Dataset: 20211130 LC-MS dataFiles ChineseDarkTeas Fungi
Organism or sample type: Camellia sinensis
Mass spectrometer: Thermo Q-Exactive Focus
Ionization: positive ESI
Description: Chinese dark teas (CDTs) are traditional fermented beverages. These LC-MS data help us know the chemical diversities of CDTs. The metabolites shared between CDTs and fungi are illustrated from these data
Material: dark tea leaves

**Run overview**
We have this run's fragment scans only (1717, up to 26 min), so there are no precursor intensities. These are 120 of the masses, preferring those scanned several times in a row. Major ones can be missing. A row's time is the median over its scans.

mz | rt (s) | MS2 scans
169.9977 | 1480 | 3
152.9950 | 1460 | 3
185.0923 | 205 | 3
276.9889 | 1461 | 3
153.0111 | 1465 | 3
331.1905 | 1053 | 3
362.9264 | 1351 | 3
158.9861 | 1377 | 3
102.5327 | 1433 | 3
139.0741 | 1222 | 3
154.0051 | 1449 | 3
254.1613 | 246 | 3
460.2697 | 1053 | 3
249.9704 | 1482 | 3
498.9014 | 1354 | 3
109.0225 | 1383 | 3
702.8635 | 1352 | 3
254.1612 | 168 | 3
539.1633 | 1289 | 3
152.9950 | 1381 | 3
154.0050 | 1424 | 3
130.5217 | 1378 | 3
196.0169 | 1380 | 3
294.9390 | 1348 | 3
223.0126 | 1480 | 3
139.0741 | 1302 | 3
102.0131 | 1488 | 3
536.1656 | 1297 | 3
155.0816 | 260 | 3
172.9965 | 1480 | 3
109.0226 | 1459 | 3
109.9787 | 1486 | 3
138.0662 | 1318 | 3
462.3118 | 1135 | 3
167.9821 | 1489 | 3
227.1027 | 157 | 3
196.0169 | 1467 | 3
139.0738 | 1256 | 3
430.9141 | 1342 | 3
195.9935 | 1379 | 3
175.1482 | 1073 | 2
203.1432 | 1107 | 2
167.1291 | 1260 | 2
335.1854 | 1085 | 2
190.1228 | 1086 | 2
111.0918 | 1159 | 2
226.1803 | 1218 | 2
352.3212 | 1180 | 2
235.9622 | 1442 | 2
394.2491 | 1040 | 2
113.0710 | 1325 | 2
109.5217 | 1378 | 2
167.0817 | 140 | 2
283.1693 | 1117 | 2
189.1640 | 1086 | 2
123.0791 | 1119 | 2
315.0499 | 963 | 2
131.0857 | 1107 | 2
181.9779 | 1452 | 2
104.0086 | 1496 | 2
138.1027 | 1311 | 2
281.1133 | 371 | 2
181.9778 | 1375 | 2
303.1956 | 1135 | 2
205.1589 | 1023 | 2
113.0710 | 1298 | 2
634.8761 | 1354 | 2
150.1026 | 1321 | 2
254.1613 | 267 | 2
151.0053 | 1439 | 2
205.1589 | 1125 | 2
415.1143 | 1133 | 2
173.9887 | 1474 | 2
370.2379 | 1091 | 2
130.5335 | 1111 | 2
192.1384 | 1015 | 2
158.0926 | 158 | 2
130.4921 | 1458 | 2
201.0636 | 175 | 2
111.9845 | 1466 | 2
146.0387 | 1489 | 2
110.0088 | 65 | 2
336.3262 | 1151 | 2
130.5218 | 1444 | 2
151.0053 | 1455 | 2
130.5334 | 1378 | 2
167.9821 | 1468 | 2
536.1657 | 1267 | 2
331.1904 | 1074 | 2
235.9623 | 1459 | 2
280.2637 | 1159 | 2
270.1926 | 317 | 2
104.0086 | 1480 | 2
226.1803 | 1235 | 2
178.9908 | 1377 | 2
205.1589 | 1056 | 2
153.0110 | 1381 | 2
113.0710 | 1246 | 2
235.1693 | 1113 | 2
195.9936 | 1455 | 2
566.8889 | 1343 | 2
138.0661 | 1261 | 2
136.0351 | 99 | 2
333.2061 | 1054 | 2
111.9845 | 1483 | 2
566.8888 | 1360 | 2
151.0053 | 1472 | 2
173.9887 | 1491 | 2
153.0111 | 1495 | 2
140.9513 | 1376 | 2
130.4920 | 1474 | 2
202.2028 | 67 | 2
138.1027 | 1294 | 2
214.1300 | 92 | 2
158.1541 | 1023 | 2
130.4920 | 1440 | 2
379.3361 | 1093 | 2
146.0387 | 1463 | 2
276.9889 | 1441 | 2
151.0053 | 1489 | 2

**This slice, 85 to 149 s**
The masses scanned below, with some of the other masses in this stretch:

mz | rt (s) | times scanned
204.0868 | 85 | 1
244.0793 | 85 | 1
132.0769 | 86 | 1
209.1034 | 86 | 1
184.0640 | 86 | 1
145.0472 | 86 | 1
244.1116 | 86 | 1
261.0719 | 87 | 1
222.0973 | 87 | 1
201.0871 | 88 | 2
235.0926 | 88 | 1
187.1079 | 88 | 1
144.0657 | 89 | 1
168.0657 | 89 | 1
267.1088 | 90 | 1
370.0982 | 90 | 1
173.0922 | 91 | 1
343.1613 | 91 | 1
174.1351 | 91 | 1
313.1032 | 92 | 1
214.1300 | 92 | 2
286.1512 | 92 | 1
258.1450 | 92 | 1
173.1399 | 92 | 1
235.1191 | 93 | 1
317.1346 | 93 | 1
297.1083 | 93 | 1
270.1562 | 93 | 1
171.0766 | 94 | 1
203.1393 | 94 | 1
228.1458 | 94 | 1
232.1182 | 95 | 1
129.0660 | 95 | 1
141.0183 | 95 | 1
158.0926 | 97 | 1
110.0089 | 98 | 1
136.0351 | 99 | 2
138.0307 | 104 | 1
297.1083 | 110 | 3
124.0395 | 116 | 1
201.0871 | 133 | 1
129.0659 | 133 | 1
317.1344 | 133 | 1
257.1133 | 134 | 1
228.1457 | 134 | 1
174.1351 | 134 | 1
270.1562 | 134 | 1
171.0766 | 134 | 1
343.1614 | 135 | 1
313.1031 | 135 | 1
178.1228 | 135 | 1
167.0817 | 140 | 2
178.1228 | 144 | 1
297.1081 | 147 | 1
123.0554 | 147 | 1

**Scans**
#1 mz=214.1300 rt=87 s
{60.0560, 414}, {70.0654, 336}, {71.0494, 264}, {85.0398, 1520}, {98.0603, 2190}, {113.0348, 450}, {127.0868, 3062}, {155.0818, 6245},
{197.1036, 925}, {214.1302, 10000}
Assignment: Likely formula C8H15N5O2 ([M+H]+, ion C8H16N5O2+).
Structure candidates for C8H15N5O2 [M+H]+, most likely first:
2-[3-[(2S)-3,6-dioxopiperazin-2-yl]propyl]guanidine, NC(N)=NCCCC1NC(=O)CNC1=O, p=0.46
none of these, p=0.54
Peaks:
214.1302 C8H16N5O2+ precursor
197.1036 C8H13N4O2+ (loss of NH3)
155.0818 C7H11N2O2+ (loss of CH5N3)
127.0868 C6H11N2O+ (loss of C2H5N3O)
113.0348 C4H5N2O2+
98.0603 C5H8NO+
85.0398 C3H5N2O+
71.0494 C4H7O+
70.0654 C4H8N+

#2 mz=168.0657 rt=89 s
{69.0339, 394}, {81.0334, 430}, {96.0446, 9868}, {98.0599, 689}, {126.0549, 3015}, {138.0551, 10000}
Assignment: Composition C8H10NO3+; not identified further. May be an in-source fragment.
Peaks:
138.0551 C7H8NO2+ (loss of CH2O)
126.0549 C6H8NO2+ (loss of C2H2O)
98.0599 C5H8NO+ (loss of C3H2O2)
96.0446 C5H6NO+ (loss of C3H4O2)
81.0334 C5H5O+ (loss of C3H5NO2)

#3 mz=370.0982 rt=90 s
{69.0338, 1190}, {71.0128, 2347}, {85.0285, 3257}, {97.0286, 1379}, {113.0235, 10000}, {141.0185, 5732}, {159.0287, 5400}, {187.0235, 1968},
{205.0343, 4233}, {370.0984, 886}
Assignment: Composition C12H20NO12+; not identified further.
Peaks:
370.0984 C12H20NO12+ precursor
205.0343 C7H9O7+
187.0235 C7H7O6+
159.0287 C6H7O5+
141.0185 C6H5O4+
113.0235 C5H5O3+
97.0286 C5H5O2+
85.0285 C4H5O2+
71.0128 C3H3O2+
69.0338 C4H5O+

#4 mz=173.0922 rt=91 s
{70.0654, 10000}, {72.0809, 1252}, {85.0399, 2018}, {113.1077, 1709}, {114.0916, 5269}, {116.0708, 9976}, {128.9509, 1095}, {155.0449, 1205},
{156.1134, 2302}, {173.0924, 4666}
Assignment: Composition C7H13N2O3+; not identified further. May be an in-source fragment.
Peaks:
173.0924 C7H13N2O3+ precursor
116.0708 C5H10NO2+ (loss of C2H3NO)
114.0916 C6H12NO+ (loss of CHNO2)
85.0399 C3H5N2O+ (loss of C4H8O2)
72.0809 C4H10N+
70.0654 C4H8N+

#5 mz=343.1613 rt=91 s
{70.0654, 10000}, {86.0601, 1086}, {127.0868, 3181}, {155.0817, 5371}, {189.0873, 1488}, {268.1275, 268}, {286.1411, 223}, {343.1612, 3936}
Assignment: Likely formula C14H22N4O6 ([M+H]+, ion C14H23N4O6+).
Structure candidates for C14H22N4O6 [M+H]+, most likely first:
NCC(=O)N1CCCC1C(=O)N1CC(O)CC1C(=O)NCC(=O)O (in silico), p=0.20
none of these, p=0.80
Peaks:
343.1612 C14H23N4O6+ precursor
189.0873 C7H13N2O4+
155.0817 C7H11N2O2+
127.0868 C6H11N2O+
86.0601 C4H8NO+
70.0654 C4H8N+

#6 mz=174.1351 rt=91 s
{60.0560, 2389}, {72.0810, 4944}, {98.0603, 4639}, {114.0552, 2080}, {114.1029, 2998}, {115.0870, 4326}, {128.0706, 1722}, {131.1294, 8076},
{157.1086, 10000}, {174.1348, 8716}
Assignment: Likely formula C6H15N5O ([M+H]+, ion C6H16N5O+). Likely class: Carboxylic acids and derivatives.
Structure candidates for C6H15N5O [M+H]+, most likely first:
4-(diaminomethylideneamino)butylurea, N=C(N)NCCCCNC(N)=O (in silico), p=0.20
none of these, p=0.80
Peaks:
174.1348 C6H16N5O+ precursor
157.1086 C6H13N4O+ (loss of NH3)
131.1294 C5H15N4+ (loss of HNCO)
115.0870 C5H11N2O+ (loss of CH5N3)
114.1029 C5H12N3+ (loss of CH4N2O)
72.0810 C4H10N+

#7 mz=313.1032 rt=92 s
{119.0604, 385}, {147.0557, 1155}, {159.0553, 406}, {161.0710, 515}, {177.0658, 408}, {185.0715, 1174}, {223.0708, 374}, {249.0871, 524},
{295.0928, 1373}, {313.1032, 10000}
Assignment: Likely formula C13H16N2O7 ([M+H]+, ion C13H17N2O7+).
Peaks:
313.1032 C13H17N2O7+ precursor
295.0928 C13H15N2O6+ (loss of H2O)
249.0871 C12H13N2O4+ (loss of CH2O2 + H2O)
223.0708 C10H11N2O4+ (loss of C3H6O3)
185.0715 C11H9N2O+
177.0658 C9H9N2O2+
161.0710 C9H9N2O+
159.0553 C9H7N2O+
147.0557 C8H7N2O+
119.0604 C7H7N2+

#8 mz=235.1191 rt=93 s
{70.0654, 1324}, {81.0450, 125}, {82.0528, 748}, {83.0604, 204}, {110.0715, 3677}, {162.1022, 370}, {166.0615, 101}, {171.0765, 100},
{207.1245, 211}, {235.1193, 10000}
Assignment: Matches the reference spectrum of Cyclo(his-pro). Formula C11H14N4O2, ion [M+H]+, structure O=C1NC(Cc2cnc[nH]2)C(=O)N2CCCC12.
Peaks:
235.1193 C11H15N4O2+ precursor
207.1245 C10H15N4O+ (loss of CO)
166.0615 C7H8N3O2+ (loss of C4H7N)
162.1022 C9H12N3+ (loss of C2H3NO2)
110.0715 C5H8N3+
83.0604 C4H7N2+
81.0450 C4H5N2+
70.0654 C4H8N+

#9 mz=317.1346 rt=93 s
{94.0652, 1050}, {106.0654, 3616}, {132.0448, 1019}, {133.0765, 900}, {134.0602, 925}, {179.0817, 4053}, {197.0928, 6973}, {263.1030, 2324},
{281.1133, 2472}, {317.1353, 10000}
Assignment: Likely formula C13H20N2O7 ([M+H]+, ion C13H21N2O7+).
Peaks:
317.1353 C13H21N2O7+ precursor
281.1133 C13H17N2O5+ (loss of 2 H2O)
263.1030 C13H15N2O4+ (loss of 3 H2O)
197.0928 C9H13N2O3+
179.0817 C9H11N2O2+
134.0602 C8H8NO+
133.0765 C8H9N2+
132.0448 C8H6NO+
106.0654 C7H8N+
94.0652 C6H8N+

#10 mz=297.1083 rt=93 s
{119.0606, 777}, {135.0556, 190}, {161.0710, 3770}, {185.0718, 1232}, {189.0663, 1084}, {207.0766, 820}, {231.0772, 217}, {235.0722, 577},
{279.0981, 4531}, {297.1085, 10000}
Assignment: Likely formula C13H16N2O6 ([M+H]+, ion C13H17N2O6+).
Peaks:
297.1085 C13H17N2O6+ precursor
279.0981 C13H15N2O5+ (loss of H2O)
235.0722 C11H11N2O4+ (loss of C2H6O2)
231.0772 C12H11N2O3+
207.0766 C10H11N2O3+ (loss of C3H6O3)
189.0663 C10H9N2O2+
185.0718 C11H9N2O+
161.0710 C9H9N2O+
135.0556 C7H7N2O+
119.0606 C7H7N2+

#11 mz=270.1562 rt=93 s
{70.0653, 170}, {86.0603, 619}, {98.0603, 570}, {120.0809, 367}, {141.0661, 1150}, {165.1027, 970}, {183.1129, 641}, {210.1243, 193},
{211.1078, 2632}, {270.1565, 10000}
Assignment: Likely formula C11H19N5O3 ([M+H]+, ion C11H20N5O3+).
Structure candidates for C11H19N5O3 [M+H]+, most likely first:
N=C(N)NCCCC1NC(=O)C2CC(O)CN2C1=O (in silico), p=0.20
none of these, p=0.80
Peaks:
270.1565 C11H20N5O3+ precursor
211.1078 C10H15N2O3+ (loss of CH5N3)
210.1243 C10H16N3O2+ (loss of CH4N2O)
183.1129 C9H15N2O2+ (loss of C2H5N3O)
165.1027 C9H13N2O+
141.0661 C6H9N2O2+
120.0809 C8H10N+
98.0603 C5H8NO+
86.0603 C4H8NO+
70.0653 C4H8N+

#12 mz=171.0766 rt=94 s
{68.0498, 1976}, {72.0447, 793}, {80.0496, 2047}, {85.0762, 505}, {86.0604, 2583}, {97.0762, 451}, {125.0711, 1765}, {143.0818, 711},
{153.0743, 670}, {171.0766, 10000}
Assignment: Likely formula C7H10N2O3 ([M+H]+, ion C7H11N2O3+).
Structure candidates, most likely first:
O=C1NCC(=O)N2CC(O)CC12 as [M+H]+, p=0.09
glycyl-hydroxyproline, NCC(=O)N1CC(O)CC1C(=O)O as [M+H-H2O]+, p=0.05
Cyclo-(2-hydroxy-Pro-Gly), O=C1CNC(=O)C2(O)CCCN12 as [M+H]+, p=0.05
none of these, p=0.81
Peaks:
171.0766 C7H11N2O3+ precursor
143.0818 C6H11N2O2+ (loss of CO)
125.0711 C6H9N2O+ (loss of CH2O2)
97.0762 C5H9N2+ (loss of C2H2O3)
86.0604 C4H8NO+ (loss of C3H3NO2)
85.0762 C4H9N2+ (loss of C3H2O3)
80.0496 C5H6N+ (loss of C2H5NO3)
72.0447 C3H6NO+ (loss of C4H5NO2)
68.0498 C4H6N+

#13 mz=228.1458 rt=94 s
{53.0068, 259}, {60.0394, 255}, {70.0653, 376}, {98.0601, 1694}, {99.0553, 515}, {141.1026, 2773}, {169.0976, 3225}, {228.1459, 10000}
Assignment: Likely formula C9H17N5O2 ([M+H]+, ion C9H18N5O2+). Likely class: Carboxylic acids and derivatives.
Structure candidates for C9H17N5O2 [M+H]+, most likely first:
CC1NC(=O)C(CCCNC(=N)N)NC1=O (in silico), p=0.15
none of these, p=0.85
Peaks:
228.1459 C9H18N5O2+ precursor
169.0976 C8H13N2O2+ (loss of CH5N3)
141.1026 C7H13N2O+ (loss of C2H5N3O)
99.0553 C4H7N2O+
98.0601 C5H8NO+
70.0653 C4H8N+

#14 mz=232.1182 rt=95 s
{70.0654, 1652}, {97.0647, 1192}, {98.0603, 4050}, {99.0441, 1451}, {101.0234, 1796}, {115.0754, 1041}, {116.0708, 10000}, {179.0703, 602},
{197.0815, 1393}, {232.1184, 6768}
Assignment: Composition C10H18NO5+; not identified further.
Peaks:
232.1184 C10H18NO5+ precursor
197.0815 C10H13O4+ (loss of H2O + NH3)
179.0703 C10H11O3+ (loss of 2 H2O + NH3)
116.0708 C5H10NO2+
115.0754 C6H11O2+
101.0234 C4H5O3+
99.0441 C5H7O2+
98.0603 C5H8NO+
97.0647 C6H9O+
70.0654 C4H8N+

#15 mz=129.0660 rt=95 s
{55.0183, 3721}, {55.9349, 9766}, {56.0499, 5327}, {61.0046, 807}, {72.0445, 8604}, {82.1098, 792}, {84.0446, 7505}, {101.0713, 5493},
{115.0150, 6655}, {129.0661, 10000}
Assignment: Composition C5H9N2O2+; not identified further. Likely class: Carboxylic acids and derivatives.
Peaks:
129.0661 C5H9N2O2+ precursor
101.0713 C4H9N2O+ (loss of CO)
84.0446 C4H6NO+ (loss of CH3NO)
72.0445 C3H6NO+ (loss of C2H3NO)
56.0499 C3H6N+ (loss of C2H3NO2)
55.0183 C3H3O+ (loss of C2H6N2O)

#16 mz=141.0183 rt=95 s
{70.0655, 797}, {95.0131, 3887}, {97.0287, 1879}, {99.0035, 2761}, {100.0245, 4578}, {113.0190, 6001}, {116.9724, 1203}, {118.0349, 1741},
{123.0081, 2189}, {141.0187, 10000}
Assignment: Losses from the precursor: H2O to 123.0081, CO2 to 97.0287, CH2O2 to 95.0131. By mass alone: 97.0287 C5H5O2+, 95.0131 C5H3O2+.

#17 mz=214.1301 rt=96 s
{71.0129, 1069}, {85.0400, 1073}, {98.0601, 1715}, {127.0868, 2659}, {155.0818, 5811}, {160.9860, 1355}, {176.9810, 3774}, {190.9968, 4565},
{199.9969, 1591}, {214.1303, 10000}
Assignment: Composition C8H16N5O2+; not identified further. This scan alone may not settle the call.

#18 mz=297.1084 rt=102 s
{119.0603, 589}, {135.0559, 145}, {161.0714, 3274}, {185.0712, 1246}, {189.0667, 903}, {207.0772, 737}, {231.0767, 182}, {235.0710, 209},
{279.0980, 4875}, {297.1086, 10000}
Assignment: Likely formula C13H16N2O6 ([M+H]+, ion C13H17N2O6+).
Peaks:
297.1086 C13H17N2O6+ precursor
279.0980 C13H15N2O5+ (loss of H2O)
235.0710 C11H11N2O4+ (loss of C2H6O2)
207.0772 C10H11N2O3+ (loss of C3H6O3)
189.0667 C10H9N2O2+
185.0712 C11H9N2O+
161.0714 C9H9N2O+
119.0603 C7H7N2+

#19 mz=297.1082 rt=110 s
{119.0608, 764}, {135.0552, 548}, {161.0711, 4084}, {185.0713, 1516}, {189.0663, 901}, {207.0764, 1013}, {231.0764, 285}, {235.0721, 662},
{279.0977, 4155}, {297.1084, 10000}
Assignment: Likely formula C13H16N2O6 ([M+H]+, ion C13H17N2O6+).
Peaks:
297.1084 C13H17N2O6+ precursor
279.0977 C13H15N2O5+ (loss of H2O)
235.0721 C11H11N2O4+ (loss of C2H6O2)
231.0764 C12H11N2O3+
207.0764 C10H11N2O3+ (loss of C3H6O3)
189.0663 C10H9N2O2+
185.0713 C11H9N2O+
161.0711 C9H9N2O+
135.0552 C7H7N2O+
119.0608 C7H7N2+

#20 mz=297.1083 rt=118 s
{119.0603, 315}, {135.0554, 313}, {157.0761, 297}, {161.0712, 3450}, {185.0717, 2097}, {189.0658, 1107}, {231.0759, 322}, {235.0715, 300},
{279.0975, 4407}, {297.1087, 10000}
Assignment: Likely formula C13H16N2O6 ([M+H]+, ion C13H17N2O6+).
Peaks:
297.1087 C13H17N2O6+ precursor
279.0975 C13H15N2O5+ (loss of H2O)
235.0715 C11H11N2O4+ (loss of C2H6O2)
189.0658 C10H9N2O2+
185.0717 C11H9N2O+
161.0712 C9H9N2O+
157.0761 C10H9N2+
135.0554 C7H7N2O+
119.0603 C7H7N2+

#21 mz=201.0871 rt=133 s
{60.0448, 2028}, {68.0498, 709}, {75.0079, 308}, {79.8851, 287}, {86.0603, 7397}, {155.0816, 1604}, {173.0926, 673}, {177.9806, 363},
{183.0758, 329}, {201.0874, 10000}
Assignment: Likely formula C8H12N2O4 ([M+H]+, ion C8H13N2O4+). Likely class: Carboxylic acids and derivatives.
Structure candidates for C8H12N2O4 [M+H]+, most likely first:
O=C1C(CO)N=C(O)C2CC(O)CN12, p=0.28
O=C1NC(CO)C(=O)N2CCOCC12, p=0.05
O=C1NC(CO)C(=O)N2CCC(O)C12 (in silico), p=0.04
none of these, p=0.63
Peaks:
201.0874 C8H13N2O4+ precursor
183.0758 C8H11N2O3+ (loss of H2O)
173.0926 C7H13N2O3+ (loss of CO)
155.0816 C7H11N2O2+ (loss of CH2O2)
86.0603 C4H8NO+
75.0079 C2H3O3+
68.0498 C4H6N+
60.0448 C2H6NO+

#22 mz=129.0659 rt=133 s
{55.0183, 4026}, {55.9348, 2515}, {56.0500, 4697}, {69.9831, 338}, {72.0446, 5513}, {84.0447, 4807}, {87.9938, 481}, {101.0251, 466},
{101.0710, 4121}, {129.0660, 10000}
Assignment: Composition C5H9N2O2+; not identified further. Likely class: Carboxylic acids and derivatives.
Peaks:
129.0660 C5H9N2O2+ precursor
101.0710 C4H9N2O+ (loss of CO)
84.0447 C4H6NO+ (loss of CH3NO)
72.0446 C3H6NO+ (loss of C2H3NO)
56.0500 C3H6N+ (loss of C2H3NO2)
55.0183 C3H3O+ (loss of C2H6N2O)

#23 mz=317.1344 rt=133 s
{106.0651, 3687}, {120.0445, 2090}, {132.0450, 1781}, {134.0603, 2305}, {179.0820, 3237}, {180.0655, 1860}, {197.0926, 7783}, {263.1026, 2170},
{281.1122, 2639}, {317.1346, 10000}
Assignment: Likely formula C13H20N2O7 ([M+H]+, ion C13H21N2O7+).
Peaks:
317.1346 C13H21N2O7+ precursor
263.1026 C13H15N2O4+ (loss of 3 H2O)
197.0926 C9H13N2O3+
180.0655 C9H10NO3+
179.0820 C9H11N2O2+
134.0603 C8H8NO+
132.0450 C8H6NO+
120.0445 C7H6NO+
106.0651 C7H8N+

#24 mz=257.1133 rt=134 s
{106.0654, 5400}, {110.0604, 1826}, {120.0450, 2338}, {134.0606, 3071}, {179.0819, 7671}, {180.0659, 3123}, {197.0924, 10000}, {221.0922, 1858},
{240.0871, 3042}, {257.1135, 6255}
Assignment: Likely formula C11H16N2O5 ([M+H]+, ion C11H17N2O5+).
Peaks:
257.1135 C11H17N2O5+ precursor
240.0871 C11H14NO5+ (loss of NH3)
221.0922 C11H13N2O3+ (loss of 2 H2O)
197.0924 C9H13N2O3+ (loss of C2H4O2)
180.0659 C9H10NO3+ (loss of C2H7NO2)
179.0819 C9H11N2O2+ (loss of C2H6O3)
134.0606 C8H8NO+
120.0450 C7H6NO+
110.0604 C6H8NO+
106.0654 C7H8N+

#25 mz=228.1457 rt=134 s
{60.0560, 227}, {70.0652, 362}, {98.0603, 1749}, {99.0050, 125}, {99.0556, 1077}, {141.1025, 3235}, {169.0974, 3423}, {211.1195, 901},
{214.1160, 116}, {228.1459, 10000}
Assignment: Likely formula C9H17N5O2 ([M+H]+, ion C9H18N5O2+).
Structure candidates for C9H17N5O2 [M+H]+, most likely first:
CC1NC(=O)C(CCCNC(=N)N)NC1=O (in silico), p=0.15
none of these, p=0.85
Peaks:
228.1459 C9H18N5O2+ precursor
211.1195 C9H15N4O2+ (loss of NH3)
169.0974 C8H13N2O2+ (loss of CH5N3)
141.1025 C7H13N2O+ (loss of C2H5N3O)
99.0556 C4H7N2O+
98.0603 C5H8NO+
70.0652 C4H8N+

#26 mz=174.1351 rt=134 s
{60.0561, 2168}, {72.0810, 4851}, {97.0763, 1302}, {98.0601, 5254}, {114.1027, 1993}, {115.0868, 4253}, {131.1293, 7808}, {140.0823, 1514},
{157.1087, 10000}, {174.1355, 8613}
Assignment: Likely formula C6H15N5O ([M+H]+, ion C6H16N5O+).
Structure candidates for C6H15N5O [M+H]+, most likely first:
4-(diaminomethylideneamino)butylurea, N=C(N)NCCCCNC(N)=O (in silico), p=0.20
none of these, p=0.80
Peaks:
174.1355 C6H16N5O+ precursor
157.1087 C6H13N4O+ (loss of NH3)
131.1293 C5H15N4+ (loss of HNCO)
115.0868 C5H11N2O+ (loss of CH5N3)
114.1027 C5H12N3+ (loss of CH4N2O)
97.0763 C5H9N2+ (loss of CH7N3O)
72.0810 C4H10N+

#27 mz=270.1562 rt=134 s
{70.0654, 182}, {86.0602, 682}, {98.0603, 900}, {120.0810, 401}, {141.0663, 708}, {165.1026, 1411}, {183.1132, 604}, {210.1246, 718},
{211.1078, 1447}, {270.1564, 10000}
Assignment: Likely formula C11H19N5O3 ([M+H]+, ion C11H20N5O3+). Likely class: Carboxylic acids and derivatives.
Structure candidates for C11H19N5O3 [M+H]+, most likely first:
N=C(N)NCCCC1NC(=O)C2CC(O)CN2C1=O (in silico), p=0.20
none of these, p=0.80
Peaks:
270.1564 C11H20N5O3+ precursor
211.1078 C10H15N2O3+ (loss of CH5N3)
210.1246 C10H16N3O2+ (loss of CH4N2O)
183.1132 C9H15N2O2+ (loss of C2H5N3O)
165.1026 C9H13N2O+
141.0663 C6H9N2O2+
120.0810 C8H10N+
98.0603 C5H8NO+
86.0602 C4H8NO+
70.0654 C4H8N+

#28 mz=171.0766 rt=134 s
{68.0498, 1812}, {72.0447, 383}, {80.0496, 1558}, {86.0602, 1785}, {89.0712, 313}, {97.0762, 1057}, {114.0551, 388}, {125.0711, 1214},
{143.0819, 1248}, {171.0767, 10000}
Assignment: Likely formula C7H10N2O3 ([M+H]+, ion C7H11N2O3+). Likely class: Carboxylic acids and derivatives.
Structure candidates, most likely first:
O=C1NCC(=O)N2CC(O)CC12 as [M+H]+, p=0.09
glycyl-hydroxyproline, NCC(=O)N1CC(O)CC1C(=O)O as [M+H-H2O]+, p=0.05
Cyclo-(2-hydroxy-Pro-Gly), O=C1CNC(=O)C2(O)CCCN12 as [M+H]+, p=0.05
none of these, p=0.81
Peaks:
171.0767 C7H11N2O3+ precursor
143.0819 C6H11N2O2+ (loss of CO)
125.0711 C6H9N2O+ (loss of CH2O2)
114.0551 C5H8NO2+ (loss of C2H3NO)
97.0762 C5H9N2+ (loss of C2H2O3)
89.0712 C3H9N2O+ (loss of C4H2O2)
86.0602 C4H8NO+ (loss of C3H3NO2)
80.0496 C5H6N+ (loss of C2H5NO3)
72.0447 C3H6NO+ (loss of C4H5NO2)
68.0498 C4H6N+

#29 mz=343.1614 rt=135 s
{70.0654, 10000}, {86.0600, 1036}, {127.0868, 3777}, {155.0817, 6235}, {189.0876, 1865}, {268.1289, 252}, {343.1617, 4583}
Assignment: Likely formula C14H22N4O6 ([M+H]+, ion C14H23N4O6+).
Structure candidates for C14H22N4O6 [M+H]+, most likely first:
NCC(=O)N1CCCC1C(=O)N1CC(O)CC1C(=O)NCC(=O)O (in silico), p=0.20
none of these, p=0.80
Peaks:
343.1617 C14H23N4O6+ precursor
189.0876 C7H13N2O4+
155.0817 C7H11N2O2+
127.0868 C6H11N2O+
86.0600 C4H8NO+
70.0654 C4H8N+

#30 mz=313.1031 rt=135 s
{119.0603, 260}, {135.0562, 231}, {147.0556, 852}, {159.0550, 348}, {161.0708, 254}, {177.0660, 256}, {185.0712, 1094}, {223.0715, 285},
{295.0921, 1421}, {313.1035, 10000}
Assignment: Likely formula C13H16N2O7 ([M+H]+, ion C13H17N2O7+).
Peaks:
313.1035 C13H17N2O7+ precursor
295.0921 C13H15N2O6+ (loss of H2O)
223.0715 C10H11N2O4+ (loss of C3H6O3)
185.0712 C11H9N2O+
177.0660 C9H9N2O2+
161.0708 C9H9N2O+
159.0550 C9H7N2O+
147.0556 C8H7N2O+
135.0562 C7H7N2O+
119.0603 C7H7N2+

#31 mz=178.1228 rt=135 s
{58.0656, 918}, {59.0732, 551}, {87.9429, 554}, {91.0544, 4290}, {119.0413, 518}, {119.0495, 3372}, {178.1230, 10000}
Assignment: Composition C11H16NO+; not identified further.
Structure candidates for C11H16NO [M]+, most likely first:
(3-formylphenyl)methyl-trimethylazanium, C[N+](C)(C)Cc1cccc(C=O)c1, p=0.34
(2-formylphenyl)methyl-trimethylazanium, C[N+](C)(C)Cc1ccccc1C=O, p=0.27
trimethyl(phenacyl)azanium, C[N+](C)(C)CC(=O)c1ccccc1, p=0.16
(4-formylphenyl)methyl-trimethylazanium, C[N+](C)(C)Cc1ccc(C=O)cc1, p=0.04
none of these, p=0.19
Peaks:
178.1230 C11H16NO+ precursor
119.0495 C8H7O+ (loss of C3H9N)
91.0544 C7H7+ (loss of C4H9NO)
58.0656 C3H8N+

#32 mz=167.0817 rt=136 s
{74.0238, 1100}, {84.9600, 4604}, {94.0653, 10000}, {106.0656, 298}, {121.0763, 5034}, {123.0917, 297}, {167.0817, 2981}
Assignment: Likely formula C8H10N2O2 ([M+H]+, ion C8H11N2O2+).
Structure candidates for C8H10N2O2 [M+H]+, most likely first:
O=C(O)C1Cc2c[nH]cc2CN1, p=0.13
O=C(O)C1Cc2[nH]ccc2CN1, p=0.08
none of these, p=0.79
Peaks:
167.0817 C8H11N2O2+ precursor
121.0763 C7H9N2+ (loss of CH2O2)
94.0653 C6H8N+ (loss of C2H3NO2)
74.0238 C2H4NO2+ (loss of C6H7N)

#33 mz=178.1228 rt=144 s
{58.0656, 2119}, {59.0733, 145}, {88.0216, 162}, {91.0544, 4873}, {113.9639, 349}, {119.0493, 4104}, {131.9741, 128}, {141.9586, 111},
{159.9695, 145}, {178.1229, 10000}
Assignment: Composition C11H16NO+; not identified further.
Structure candidates for C11H16NO [M]+, most likely first:
(3-formylphenyl)methyl-trimethylazanium, C[N+](C)(C)Cc1cccc(C=O)c1, p=0.34
(2-formylphenyl)methyl-trimethylazanium, C[N+](C)(C)Cc1ccccc1C=O, p=0.27
trimethyl(phenacyl)azanium, C[N+](C)(C)CC(=O)c1ccccc1, p=0.16
(4-formylphenyl)methyl-trimethylazanium, C[N+](C)(C)Cc1ccc(C=O)cc1, p=0.04
none of these, p=0.19
Peaks:
178.1229 C11H16NO+ precursor
119.0493 C8H7O+ (loss of C3H9N)
91.0544 C7H7+ (loss of C4H9NO)
58.0656 C3H8N+

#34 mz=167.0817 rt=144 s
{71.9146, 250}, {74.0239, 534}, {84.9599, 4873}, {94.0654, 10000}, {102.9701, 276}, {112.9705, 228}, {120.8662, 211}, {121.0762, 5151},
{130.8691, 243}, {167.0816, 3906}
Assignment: Likely formula C8H10N2O2 ([M+H]+, ion C8H11N2O2+).
Structure candidates for C8H10N2O2 [M+H]+, most likely first:
O=C(O)C1Cc2c[nH]cc2CN1, p=0.13
O=C(O)C1Cc2[nH]ccc2CN1, p=0.08
none of these, p=0.79
Peaks:
167.0816 C8H11N2O2+ precursor
121.0762 C7H9N2+ (loss of CH2O2)
94.0654 C6H8N+ (loss of C2H3NO2)
74.0239 C2H4NO2+ (loss of C6H7N)

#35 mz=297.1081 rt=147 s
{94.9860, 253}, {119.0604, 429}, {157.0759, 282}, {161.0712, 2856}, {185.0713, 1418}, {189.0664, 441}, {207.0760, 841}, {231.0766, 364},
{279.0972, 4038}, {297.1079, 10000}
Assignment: Likely formula C13H16N2O6 ([M+H]+, ion C13H17N2O6+).
Peaks:
297.1079 C13H17N2O6+ precursor
279.0972 C13H15N2O5+ (loss of H2O)
231.0766 C12H11N2O3+
207.0760 C10H11N2O3+ (loss of C3H6O3)
189.0664 C10H9N2O2+
185.0713 C11H9N2O+
161.0712 C9H9N2O+
157.0759 C10H9N2+
119.0604 C7H7N2+

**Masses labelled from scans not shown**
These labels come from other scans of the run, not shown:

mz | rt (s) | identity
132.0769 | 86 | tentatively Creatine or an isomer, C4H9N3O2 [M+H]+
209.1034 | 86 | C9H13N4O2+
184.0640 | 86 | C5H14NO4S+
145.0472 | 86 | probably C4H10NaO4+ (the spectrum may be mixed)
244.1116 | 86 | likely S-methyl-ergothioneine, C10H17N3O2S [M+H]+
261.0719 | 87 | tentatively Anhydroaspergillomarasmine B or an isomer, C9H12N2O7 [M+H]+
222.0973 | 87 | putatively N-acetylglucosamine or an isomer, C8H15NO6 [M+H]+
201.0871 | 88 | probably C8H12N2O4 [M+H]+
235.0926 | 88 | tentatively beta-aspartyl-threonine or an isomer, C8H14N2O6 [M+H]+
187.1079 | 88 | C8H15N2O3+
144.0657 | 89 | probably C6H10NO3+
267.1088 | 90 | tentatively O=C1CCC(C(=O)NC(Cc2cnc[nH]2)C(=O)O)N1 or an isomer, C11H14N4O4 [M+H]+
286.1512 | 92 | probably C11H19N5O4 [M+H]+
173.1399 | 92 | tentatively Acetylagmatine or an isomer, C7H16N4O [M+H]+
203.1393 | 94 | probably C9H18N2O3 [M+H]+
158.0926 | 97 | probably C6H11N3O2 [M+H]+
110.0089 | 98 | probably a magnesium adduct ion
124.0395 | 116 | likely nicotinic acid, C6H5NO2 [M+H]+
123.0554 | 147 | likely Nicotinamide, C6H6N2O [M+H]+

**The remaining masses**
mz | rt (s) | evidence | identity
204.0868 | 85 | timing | probably [M+H-H2O]+ of the molecule that gives 222.0973 (putatively N-acetylglucosamine or an isomer)
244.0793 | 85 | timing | probably [M+Na]+ of the molecule that gives 222.0973 (putatively N-acetylglucosamine or an isomer)
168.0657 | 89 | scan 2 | C8H10NO3+
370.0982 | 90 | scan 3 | C12H20NO12+
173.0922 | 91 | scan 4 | C7H13N2O3+
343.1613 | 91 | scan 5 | probably C14H22N4O6 [M+H]+
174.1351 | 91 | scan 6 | probably C6H15N5O [M+H]+
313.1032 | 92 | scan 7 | probably C13H16N2O7 [M+H]+
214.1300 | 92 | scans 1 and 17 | probably C8H15N5O2 [M+H]+
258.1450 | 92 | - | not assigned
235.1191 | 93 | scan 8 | putatively Cyclo(his-pro), C11H14N4O2 [M+H]+
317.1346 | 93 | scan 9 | probably C13H20N2O7 [M+H]+
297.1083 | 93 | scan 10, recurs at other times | probably C13H16N2O6 [M+H]+ (perhaps background, or a peak's tail)
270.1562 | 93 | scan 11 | probably C11H19N5O3 [M+H]+
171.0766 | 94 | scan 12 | probably C7H10N2O3 [M+H]+
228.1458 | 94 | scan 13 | probably C9H17N5O2 [M+H]+
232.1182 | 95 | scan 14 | C10H18NO5+
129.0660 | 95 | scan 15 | C5H9N2O2+
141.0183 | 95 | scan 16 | not assigned
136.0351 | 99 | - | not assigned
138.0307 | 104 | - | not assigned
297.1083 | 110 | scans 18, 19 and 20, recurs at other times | probably C13H16N2O6 [M+H]+ (perhaps background, or a peak's tail)
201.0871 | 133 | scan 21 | probably C8H12N2O4 [M+H]+
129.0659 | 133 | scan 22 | C5H9N2O2+
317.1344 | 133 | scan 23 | probably C13H20N2O7 [M+H]+
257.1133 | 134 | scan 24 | probably C11H16N2O5 [M+H]+
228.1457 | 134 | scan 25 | probably C9H17N5O2 [M+H]+
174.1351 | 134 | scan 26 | probably C6H15N5O [M+H]+
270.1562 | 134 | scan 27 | probably C11H19N5O3 [M+H]+
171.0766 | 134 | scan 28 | probably C7H10N2O3 [M+H]+
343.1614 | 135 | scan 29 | probably C14H22N4O6 [M+H]+
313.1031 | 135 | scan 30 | probably C13H16N2O7 [M+H]+
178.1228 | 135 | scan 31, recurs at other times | C11H16NO+ (perhaps background, or a peak's tail)
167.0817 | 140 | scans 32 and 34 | probably C8H10N2O2 [M+H]+
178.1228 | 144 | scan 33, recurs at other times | C11H16NO+ (perhaps background, or a peak's tail)
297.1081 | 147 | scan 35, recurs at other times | probably C13H16N2O6 [M+H]+ (perhaps background, or a peak's tail)

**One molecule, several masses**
- At 87 s, 3 masses probably come from one molecule, putatively N-acetylglucosamine or an isomer (C8H15NO6): 222.0973 [M+H]+, 244.0793 [M+Na]+ and 204.0868 [M+H-H2O]+.